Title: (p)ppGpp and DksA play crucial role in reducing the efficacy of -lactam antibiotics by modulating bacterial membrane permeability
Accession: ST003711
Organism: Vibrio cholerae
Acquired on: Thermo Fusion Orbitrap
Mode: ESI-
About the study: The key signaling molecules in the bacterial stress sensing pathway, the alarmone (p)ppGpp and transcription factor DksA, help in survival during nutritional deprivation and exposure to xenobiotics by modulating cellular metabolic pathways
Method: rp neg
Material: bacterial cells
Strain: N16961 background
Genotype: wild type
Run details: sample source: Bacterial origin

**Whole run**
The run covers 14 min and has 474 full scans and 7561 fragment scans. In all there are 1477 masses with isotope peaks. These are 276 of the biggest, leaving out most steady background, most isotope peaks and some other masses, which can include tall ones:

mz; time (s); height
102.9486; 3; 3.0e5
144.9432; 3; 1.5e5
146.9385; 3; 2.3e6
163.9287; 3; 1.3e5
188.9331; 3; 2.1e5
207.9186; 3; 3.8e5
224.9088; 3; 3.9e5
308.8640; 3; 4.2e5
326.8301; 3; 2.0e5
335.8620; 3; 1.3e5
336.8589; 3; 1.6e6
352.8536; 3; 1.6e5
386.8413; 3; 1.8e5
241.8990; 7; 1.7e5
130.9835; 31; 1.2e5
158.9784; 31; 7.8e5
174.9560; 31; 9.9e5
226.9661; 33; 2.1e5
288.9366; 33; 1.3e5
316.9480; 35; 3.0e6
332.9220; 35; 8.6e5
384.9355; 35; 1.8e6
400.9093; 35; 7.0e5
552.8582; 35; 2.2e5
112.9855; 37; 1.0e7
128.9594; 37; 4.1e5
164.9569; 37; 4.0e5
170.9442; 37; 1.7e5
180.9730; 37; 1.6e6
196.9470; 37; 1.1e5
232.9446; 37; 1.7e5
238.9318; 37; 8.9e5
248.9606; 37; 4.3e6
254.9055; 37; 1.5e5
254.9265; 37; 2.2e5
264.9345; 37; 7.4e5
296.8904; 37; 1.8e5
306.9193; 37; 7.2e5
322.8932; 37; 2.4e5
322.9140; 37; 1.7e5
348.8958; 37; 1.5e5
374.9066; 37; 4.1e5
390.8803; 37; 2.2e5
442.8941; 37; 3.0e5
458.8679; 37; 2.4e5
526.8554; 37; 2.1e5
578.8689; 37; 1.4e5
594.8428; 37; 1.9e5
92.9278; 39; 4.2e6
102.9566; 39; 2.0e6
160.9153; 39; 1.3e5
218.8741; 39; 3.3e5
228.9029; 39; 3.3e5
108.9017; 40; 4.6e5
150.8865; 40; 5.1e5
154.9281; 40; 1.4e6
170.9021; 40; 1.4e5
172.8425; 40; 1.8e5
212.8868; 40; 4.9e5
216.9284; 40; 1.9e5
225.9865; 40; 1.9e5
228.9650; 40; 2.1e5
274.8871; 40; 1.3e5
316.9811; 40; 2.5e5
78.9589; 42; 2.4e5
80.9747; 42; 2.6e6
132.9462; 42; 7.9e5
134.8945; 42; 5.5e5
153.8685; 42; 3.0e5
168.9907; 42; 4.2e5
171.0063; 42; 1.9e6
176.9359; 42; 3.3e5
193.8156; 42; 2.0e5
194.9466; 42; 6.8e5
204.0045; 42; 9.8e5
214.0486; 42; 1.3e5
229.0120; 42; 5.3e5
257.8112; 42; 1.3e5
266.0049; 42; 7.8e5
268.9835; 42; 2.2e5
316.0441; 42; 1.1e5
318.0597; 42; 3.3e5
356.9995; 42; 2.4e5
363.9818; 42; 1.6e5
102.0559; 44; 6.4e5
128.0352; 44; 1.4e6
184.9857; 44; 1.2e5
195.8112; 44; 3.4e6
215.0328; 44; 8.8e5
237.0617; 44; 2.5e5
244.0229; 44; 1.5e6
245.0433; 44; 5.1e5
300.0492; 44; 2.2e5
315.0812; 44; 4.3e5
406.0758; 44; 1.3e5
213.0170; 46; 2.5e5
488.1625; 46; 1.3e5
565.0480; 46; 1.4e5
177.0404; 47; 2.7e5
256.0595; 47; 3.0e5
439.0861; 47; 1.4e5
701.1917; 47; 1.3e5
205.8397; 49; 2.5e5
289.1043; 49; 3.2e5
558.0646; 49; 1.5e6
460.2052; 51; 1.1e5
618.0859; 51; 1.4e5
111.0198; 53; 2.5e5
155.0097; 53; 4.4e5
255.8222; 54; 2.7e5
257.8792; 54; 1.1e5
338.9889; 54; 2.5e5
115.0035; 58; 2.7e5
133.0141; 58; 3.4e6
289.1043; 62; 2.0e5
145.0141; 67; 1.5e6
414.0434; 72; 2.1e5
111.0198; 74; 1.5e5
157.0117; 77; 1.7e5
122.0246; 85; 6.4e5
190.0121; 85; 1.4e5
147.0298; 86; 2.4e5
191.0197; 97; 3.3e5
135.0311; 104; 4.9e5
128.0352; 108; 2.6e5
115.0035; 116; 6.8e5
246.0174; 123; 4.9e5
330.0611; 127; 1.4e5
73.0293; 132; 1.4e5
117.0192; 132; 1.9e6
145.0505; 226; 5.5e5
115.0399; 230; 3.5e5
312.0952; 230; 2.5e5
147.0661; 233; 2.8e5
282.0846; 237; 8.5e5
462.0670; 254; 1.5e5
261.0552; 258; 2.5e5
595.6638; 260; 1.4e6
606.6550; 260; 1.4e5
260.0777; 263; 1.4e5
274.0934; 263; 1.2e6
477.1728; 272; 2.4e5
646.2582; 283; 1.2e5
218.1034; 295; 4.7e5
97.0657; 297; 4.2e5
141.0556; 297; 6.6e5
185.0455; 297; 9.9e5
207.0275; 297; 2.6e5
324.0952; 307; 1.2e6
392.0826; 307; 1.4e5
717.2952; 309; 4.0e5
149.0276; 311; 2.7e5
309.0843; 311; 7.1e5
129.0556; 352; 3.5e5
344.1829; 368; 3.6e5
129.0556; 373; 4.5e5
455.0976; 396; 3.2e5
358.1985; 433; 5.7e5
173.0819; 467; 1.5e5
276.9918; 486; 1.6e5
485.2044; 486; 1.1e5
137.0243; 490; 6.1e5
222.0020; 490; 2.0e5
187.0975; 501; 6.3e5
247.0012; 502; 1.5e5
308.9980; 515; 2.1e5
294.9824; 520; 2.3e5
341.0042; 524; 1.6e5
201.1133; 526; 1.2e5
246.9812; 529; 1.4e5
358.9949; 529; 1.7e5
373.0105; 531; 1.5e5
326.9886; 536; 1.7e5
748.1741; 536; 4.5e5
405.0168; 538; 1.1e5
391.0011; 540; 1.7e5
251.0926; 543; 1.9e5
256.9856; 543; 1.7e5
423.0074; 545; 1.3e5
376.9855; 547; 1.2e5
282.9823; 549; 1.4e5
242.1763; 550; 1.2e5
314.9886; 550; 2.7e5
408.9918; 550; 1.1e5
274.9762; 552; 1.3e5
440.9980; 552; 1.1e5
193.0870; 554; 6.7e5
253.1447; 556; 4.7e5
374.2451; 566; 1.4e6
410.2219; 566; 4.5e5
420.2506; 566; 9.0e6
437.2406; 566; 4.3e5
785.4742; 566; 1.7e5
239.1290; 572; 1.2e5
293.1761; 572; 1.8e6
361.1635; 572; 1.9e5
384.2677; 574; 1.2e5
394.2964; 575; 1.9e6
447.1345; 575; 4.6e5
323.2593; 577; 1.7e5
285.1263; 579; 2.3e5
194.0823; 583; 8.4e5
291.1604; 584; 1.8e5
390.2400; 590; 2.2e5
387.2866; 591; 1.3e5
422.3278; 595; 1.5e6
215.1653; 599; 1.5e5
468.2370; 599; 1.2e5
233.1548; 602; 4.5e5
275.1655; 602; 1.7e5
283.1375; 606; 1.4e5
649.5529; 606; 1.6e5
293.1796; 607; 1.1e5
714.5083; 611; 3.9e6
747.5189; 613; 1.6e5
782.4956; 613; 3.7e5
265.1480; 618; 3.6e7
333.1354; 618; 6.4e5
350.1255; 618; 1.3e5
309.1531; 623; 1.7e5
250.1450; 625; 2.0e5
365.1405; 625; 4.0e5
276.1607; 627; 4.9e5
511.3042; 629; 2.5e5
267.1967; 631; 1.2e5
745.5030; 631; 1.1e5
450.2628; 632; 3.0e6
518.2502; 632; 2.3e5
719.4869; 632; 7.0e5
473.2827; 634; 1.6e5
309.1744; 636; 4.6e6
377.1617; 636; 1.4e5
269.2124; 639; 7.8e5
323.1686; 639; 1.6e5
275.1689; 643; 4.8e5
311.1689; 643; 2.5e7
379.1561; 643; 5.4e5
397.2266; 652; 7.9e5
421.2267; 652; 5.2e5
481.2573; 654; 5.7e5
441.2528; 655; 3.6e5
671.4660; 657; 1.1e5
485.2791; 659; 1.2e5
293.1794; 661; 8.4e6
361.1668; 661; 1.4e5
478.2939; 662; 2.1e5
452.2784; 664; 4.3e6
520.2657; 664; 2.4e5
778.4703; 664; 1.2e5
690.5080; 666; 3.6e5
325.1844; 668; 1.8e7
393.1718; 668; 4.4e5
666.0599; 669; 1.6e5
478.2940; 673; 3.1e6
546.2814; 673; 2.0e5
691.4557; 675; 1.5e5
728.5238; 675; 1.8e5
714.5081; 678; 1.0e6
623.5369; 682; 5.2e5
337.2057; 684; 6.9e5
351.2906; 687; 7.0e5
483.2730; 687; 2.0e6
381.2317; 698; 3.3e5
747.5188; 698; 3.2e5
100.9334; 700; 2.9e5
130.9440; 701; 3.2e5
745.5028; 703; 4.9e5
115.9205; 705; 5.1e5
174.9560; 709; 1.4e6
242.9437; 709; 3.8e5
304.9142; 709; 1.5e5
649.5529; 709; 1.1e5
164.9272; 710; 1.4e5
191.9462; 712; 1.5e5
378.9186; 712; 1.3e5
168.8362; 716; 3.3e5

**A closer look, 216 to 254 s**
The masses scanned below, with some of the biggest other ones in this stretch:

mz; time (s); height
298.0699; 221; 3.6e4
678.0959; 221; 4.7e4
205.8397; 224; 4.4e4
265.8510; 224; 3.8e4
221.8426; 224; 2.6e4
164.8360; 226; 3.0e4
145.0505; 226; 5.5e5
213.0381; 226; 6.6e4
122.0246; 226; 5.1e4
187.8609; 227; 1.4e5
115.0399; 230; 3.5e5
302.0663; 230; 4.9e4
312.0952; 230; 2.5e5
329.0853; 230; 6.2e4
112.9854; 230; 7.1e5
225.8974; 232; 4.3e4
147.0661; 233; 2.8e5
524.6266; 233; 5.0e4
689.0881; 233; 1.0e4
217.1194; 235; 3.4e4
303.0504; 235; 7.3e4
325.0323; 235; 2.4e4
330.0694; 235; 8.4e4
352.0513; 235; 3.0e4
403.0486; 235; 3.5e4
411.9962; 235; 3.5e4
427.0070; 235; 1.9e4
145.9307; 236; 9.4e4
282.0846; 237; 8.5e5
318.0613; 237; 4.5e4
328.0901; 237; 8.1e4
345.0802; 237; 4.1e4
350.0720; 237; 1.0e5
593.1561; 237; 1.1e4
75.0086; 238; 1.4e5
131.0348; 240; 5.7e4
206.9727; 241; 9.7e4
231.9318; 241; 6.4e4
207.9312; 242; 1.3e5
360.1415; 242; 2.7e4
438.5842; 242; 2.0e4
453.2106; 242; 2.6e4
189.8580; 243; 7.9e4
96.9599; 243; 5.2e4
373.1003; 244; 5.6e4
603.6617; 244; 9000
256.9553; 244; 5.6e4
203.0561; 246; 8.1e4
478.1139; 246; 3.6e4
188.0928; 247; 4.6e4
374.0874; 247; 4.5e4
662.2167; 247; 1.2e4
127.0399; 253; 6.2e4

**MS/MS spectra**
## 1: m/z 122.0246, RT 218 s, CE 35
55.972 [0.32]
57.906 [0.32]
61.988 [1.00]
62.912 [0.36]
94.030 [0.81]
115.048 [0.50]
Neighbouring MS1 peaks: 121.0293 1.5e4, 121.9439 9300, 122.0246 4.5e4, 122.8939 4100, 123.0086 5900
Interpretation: Likely inorganic or metal-containing ion. (p = 0.65)

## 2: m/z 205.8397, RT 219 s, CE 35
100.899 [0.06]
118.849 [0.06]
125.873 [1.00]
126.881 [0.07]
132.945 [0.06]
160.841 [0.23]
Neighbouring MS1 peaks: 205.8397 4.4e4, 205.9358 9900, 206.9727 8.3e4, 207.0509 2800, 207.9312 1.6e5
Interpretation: Likely inorganic or metal-containing ion. (p = 0.80)

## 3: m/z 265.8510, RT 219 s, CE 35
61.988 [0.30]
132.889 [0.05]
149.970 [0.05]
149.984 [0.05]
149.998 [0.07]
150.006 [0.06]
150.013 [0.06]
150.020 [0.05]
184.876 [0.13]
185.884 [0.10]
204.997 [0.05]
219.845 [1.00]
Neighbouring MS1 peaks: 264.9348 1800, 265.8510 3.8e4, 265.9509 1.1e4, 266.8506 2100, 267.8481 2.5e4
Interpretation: Likely inorganic or metal-containing ion. (p = 0.80)

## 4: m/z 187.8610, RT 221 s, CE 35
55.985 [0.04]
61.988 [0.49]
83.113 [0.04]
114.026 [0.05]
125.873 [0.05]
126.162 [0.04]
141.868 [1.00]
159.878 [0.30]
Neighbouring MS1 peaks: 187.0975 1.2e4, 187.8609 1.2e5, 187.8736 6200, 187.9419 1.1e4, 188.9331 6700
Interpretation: Likely inorganic or metal-containing ion. A better scan would help confirm this. (p = 0.78)

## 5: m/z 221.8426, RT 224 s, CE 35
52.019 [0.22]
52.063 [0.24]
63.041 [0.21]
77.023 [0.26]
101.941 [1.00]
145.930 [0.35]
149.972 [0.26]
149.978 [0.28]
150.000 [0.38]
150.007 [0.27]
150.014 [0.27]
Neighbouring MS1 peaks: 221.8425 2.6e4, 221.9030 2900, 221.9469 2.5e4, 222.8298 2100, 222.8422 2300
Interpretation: Likely inorganic or metal-containing ion. A better scan would help confirm this. (p = 0.78) The spectrum may be mixed.

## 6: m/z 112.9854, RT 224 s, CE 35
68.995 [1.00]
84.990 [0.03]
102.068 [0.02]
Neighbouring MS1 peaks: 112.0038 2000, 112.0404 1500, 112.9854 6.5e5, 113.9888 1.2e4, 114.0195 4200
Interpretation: [M-H]- of C2HF3O2; best candidate, uncertain: Trifluoroacetic acid, O=C(O)C(F)(F)F. (p = 0.51).
Candidates for C2HF3O2 [M-H]-, with the chance of each:
Trifluoroacetic acid, O=C(O)C(F)(F)F, p=0.51
not listed, p=0.49
Peaks:
68.995 CF3- loss of CO2

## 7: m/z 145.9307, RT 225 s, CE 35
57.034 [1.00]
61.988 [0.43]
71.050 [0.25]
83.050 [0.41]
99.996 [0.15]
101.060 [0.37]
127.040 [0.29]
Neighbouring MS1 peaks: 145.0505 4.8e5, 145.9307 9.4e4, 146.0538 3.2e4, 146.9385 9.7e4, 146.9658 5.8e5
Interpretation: Likely inorganic or metal-containing ion. A better scan would help confirm this. (p = 0.78)

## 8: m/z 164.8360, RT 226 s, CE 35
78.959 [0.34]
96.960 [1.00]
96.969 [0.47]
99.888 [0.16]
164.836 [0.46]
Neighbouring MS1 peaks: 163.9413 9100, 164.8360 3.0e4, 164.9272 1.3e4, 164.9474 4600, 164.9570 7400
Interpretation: Likely inorganic or metal-containing ion. (p = 0.80)

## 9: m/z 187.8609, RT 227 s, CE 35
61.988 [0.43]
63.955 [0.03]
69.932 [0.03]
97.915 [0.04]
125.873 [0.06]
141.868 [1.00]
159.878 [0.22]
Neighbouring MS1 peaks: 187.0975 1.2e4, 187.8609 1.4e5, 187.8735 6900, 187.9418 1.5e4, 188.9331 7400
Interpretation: Likely inorganic or metal-containing ion. A better scan would help confirm this. (p = 0.78)

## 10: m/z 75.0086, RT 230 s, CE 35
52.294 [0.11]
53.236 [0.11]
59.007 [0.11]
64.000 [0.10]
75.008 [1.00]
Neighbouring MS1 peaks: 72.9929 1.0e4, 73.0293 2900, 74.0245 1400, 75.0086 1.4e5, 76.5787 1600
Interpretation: Composition C2H3O3-; not identified further. A better scan would help confirm this.

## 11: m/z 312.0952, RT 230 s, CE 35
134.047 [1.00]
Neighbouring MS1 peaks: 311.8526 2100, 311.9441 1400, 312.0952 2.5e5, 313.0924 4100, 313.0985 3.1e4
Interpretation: Likely Adenosine, Nc1ncnc2c1ncn2C1OC(CO)C(O)C1O (C10H13N5O4, [M+HCOO]-). (p = 0.82). Likely class: Purine nucleosides.
Candidates for C10H13N5O4 [M+HCOO]-, with the chance of each:
Adenosine, Nc1ncnc2c1ncn2C1OC(CO)C(O)C1O, p=0.82
not listed, p=0.18
Peaks:
134.047 C5H4N5- deprotonated adenine

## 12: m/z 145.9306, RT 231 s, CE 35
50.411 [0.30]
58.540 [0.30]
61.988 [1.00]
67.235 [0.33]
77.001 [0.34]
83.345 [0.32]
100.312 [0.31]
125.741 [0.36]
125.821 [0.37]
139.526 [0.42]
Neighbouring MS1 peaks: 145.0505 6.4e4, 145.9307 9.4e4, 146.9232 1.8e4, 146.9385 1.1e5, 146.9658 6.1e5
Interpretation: Likely inorganic or metal-containing ion. A better scan would help confirm this. (p = 0.78)

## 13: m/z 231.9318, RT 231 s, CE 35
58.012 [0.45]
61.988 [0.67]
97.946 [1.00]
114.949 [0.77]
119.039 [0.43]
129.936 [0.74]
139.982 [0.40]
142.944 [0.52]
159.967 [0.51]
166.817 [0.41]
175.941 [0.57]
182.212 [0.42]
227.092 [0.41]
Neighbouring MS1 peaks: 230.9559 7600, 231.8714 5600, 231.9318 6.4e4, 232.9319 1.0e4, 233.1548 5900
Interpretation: Likely inorganic or metal-containing ion. (p = 0.80)

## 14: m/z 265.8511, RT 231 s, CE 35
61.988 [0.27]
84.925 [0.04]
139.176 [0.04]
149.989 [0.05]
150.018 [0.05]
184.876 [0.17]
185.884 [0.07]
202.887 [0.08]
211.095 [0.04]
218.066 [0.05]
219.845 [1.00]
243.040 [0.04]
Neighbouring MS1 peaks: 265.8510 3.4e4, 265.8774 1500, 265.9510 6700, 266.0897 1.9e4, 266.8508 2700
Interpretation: Likely inorganic or metal-containing ion. (p = 0.80)

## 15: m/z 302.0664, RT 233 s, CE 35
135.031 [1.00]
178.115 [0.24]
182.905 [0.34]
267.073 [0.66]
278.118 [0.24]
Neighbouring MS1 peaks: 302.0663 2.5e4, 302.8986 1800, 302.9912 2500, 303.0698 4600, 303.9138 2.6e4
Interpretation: Comes out with scan 11, and the two masses fit one molecule, C10H13N5O4, as [M+HCOO]- there and [M+Cl]- here. That would make the ion C10H13ClN5O4-.

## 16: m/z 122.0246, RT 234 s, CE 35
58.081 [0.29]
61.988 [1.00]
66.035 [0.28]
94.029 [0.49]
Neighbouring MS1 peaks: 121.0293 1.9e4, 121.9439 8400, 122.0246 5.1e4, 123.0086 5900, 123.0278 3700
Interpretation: Ion formula probably C6H4NO2-. A better scan would help confirm this. Some main peaks are unassigned, so the spectrum may be mixed.

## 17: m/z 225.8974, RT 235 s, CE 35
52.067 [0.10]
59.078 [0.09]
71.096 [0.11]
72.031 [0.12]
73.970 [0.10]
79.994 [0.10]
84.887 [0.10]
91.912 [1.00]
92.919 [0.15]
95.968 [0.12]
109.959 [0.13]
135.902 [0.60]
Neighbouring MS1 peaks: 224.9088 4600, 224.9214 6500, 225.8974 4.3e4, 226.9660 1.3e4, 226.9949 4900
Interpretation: Likely inorganic or metal-containing ion. (p = 0.80)

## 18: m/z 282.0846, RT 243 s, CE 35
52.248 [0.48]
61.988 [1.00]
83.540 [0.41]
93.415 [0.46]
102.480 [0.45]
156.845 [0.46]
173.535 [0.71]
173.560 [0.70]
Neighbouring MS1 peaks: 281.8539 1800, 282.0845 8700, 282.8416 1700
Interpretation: Composition C10H12N5O5-; not identified further. A better scan would help confirm this. Some main peaks are unassigned, so the spectrum may be mixed.

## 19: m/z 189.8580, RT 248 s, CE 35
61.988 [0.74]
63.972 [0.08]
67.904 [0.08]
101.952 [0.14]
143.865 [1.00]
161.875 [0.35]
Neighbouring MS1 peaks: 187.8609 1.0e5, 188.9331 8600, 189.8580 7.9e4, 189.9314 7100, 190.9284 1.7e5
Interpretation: Likely inorganic or metal-containing ion. A better scan would help confirm this. (p = 0.78)

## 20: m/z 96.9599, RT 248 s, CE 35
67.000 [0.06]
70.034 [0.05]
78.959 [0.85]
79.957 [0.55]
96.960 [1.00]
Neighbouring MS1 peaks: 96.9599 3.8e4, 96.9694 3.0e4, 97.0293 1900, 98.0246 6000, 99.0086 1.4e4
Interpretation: Likely inorganic or metal-containing ion. A better scan would help confirm this. (p = 0.78)

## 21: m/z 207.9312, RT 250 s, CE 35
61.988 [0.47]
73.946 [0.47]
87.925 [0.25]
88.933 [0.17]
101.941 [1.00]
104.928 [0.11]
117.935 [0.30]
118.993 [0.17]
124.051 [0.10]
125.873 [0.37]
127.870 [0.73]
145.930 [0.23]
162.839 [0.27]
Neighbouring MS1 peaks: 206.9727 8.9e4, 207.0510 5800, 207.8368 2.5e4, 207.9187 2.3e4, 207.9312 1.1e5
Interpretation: Likely inorganic or metal-containing ion. (p = 0.80)

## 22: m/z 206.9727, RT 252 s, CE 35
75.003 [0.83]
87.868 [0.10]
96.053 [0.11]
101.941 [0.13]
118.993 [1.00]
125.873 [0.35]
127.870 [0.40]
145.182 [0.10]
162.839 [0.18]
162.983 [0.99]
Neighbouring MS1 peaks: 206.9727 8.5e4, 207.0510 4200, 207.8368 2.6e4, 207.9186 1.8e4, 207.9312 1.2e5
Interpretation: Likely inorganic or metal-containing ion. (p = 0.80)

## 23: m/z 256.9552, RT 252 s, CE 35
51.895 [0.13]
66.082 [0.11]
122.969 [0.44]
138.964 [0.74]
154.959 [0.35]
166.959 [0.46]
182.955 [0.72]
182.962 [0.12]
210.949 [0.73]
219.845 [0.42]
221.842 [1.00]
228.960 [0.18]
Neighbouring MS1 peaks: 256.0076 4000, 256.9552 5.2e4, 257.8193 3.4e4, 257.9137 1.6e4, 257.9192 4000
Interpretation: Likely inorganic or metal-containing ion. (p = 0.80)

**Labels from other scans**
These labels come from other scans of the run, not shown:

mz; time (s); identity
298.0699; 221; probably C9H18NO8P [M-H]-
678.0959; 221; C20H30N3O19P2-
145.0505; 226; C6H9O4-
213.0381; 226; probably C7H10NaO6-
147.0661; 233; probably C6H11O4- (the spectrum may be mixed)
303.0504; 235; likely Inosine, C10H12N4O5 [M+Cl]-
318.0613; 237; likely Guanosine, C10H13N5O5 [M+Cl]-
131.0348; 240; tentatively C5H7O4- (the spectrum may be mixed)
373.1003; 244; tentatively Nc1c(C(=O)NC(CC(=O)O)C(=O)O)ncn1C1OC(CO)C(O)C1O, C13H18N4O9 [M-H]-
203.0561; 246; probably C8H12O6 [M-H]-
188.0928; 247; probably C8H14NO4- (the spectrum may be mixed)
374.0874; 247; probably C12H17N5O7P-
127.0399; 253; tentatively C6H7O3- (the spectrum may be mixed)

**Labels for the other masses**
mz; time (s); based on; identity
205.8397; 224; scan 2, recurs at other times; probably an inorganic or metal-containing ion (perhaps background, or a peak's tail)
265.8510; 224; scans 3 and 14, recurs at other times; probably an inorganic or metal-containing ion (perhaps background, or a peak's tail)
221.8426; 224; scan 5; probably an inorganic or metal-containing ion
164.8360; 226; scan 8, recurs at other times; probably an inorganic or metal-containing ion (perhaps background, or a peak's tail)
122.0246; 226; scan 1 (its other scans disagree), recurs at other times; probably an inorganic or metal-containing ion (perhaps background, or a peak's tail)
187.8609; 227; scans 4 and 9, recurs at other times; probably an inorganic or metal-containing ion (perhaps background, or a peak's tail)
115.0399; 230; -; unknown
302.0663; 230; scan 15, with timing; probably [M+Cl]- of the molecule that gives 312.0952 (likely Adenosine)
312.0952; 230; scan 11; likely Adenosine, C10H13N5O4 [M+HCOO]-
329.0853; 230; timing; probably [M+NO3]- of the molecule that gives 312.0952 (likely Adenosine)
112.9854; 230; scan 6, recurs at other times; tentatively Trifluoroacetic acid, C2HF3O2 [M-H]-, usually a lab contaminant (perhaps background, or a peak's tail)
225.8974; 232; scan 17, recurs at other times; probably an inorganic or metal-containing ion (perhaps background, or a peak's tail)
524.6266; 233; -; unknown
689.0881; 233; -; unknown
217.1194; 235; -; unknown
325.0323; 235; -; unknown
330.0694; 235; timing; probably [M+NO3]- of the molecule that gives 303.0504 (likely Inosine)
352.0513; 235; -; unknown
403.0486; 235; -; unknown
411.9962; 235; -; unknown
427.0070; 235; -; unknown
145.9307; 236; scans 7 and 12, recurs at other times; probably an inorganic or metal-containing ion (perhaps background, or a peak's tail)
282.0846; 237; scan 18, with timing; probably [M-H]- of the molecule that gives 318.0613 (likely Guanosine)
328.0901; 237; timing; probably [M+HCOO]- of the molecule that gives 318.0613 (likely Guanosine)
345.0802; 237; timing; probably [M+NO3]- of the molecule that gives 318.0613 (likely Guanosine)
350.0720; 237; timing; probably [M-H+HCOONa]- of the molecule that gives 318.0613 (likely Guanosine)
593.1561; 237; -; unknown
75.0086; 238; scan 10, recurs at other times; probably C2H3O3- (perhaps background, or a peak's tail)
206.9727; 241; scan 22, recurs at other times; probably an inorganic or metal-containing ion (perhaps background, or a peak's tail)
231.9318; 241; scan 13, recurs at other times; probably an inorganic or metal-containing ion (perhaps background, or a peak's tail)
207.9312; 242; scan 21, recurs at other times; probably an inorganic or metal-containing ion (perhaps background, or a peak's tail)
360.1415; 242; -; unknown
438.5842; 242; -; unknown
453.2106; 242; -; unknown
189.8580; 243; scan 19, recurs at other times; probably an inorganic or metal-containing ion (perhaps background, or a peak's tail)
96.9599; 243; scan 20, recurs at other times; probably an inorganic or metal-containing ion (perhaps background, or a peak's tail)
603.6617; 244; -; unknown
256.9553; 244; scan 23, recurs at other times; probably an inorganic or metal-containing ion (perhaps background, or a peak's tail)
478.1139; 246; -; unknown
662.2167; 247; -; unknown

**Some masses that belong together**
- At 230 s, 3 masses probably come from one molecule, likely Adenosine (C10H13N5O4): 312.0952 [M+HCOO]-, 302.0663 [M+Cl]- and 329.0853 [M+NO3]-.
- At 235 s, 2 masses probably come from one molecule, likely Inosine (C10H12N4O5): 303.0504 [M+Cl]- and 330.0694 [M+NO3]-.
- At 237 s, 5 masses probably come from one molecule, likely Guanosine (C10H13N5O5): 318.0613 [M+Cl]-, 282.0846 [M-H]-, 328.0901 [M+HCOO]-, 345.0802 [M+NO3]- and 350.0720 [M-H+HCOONa]-.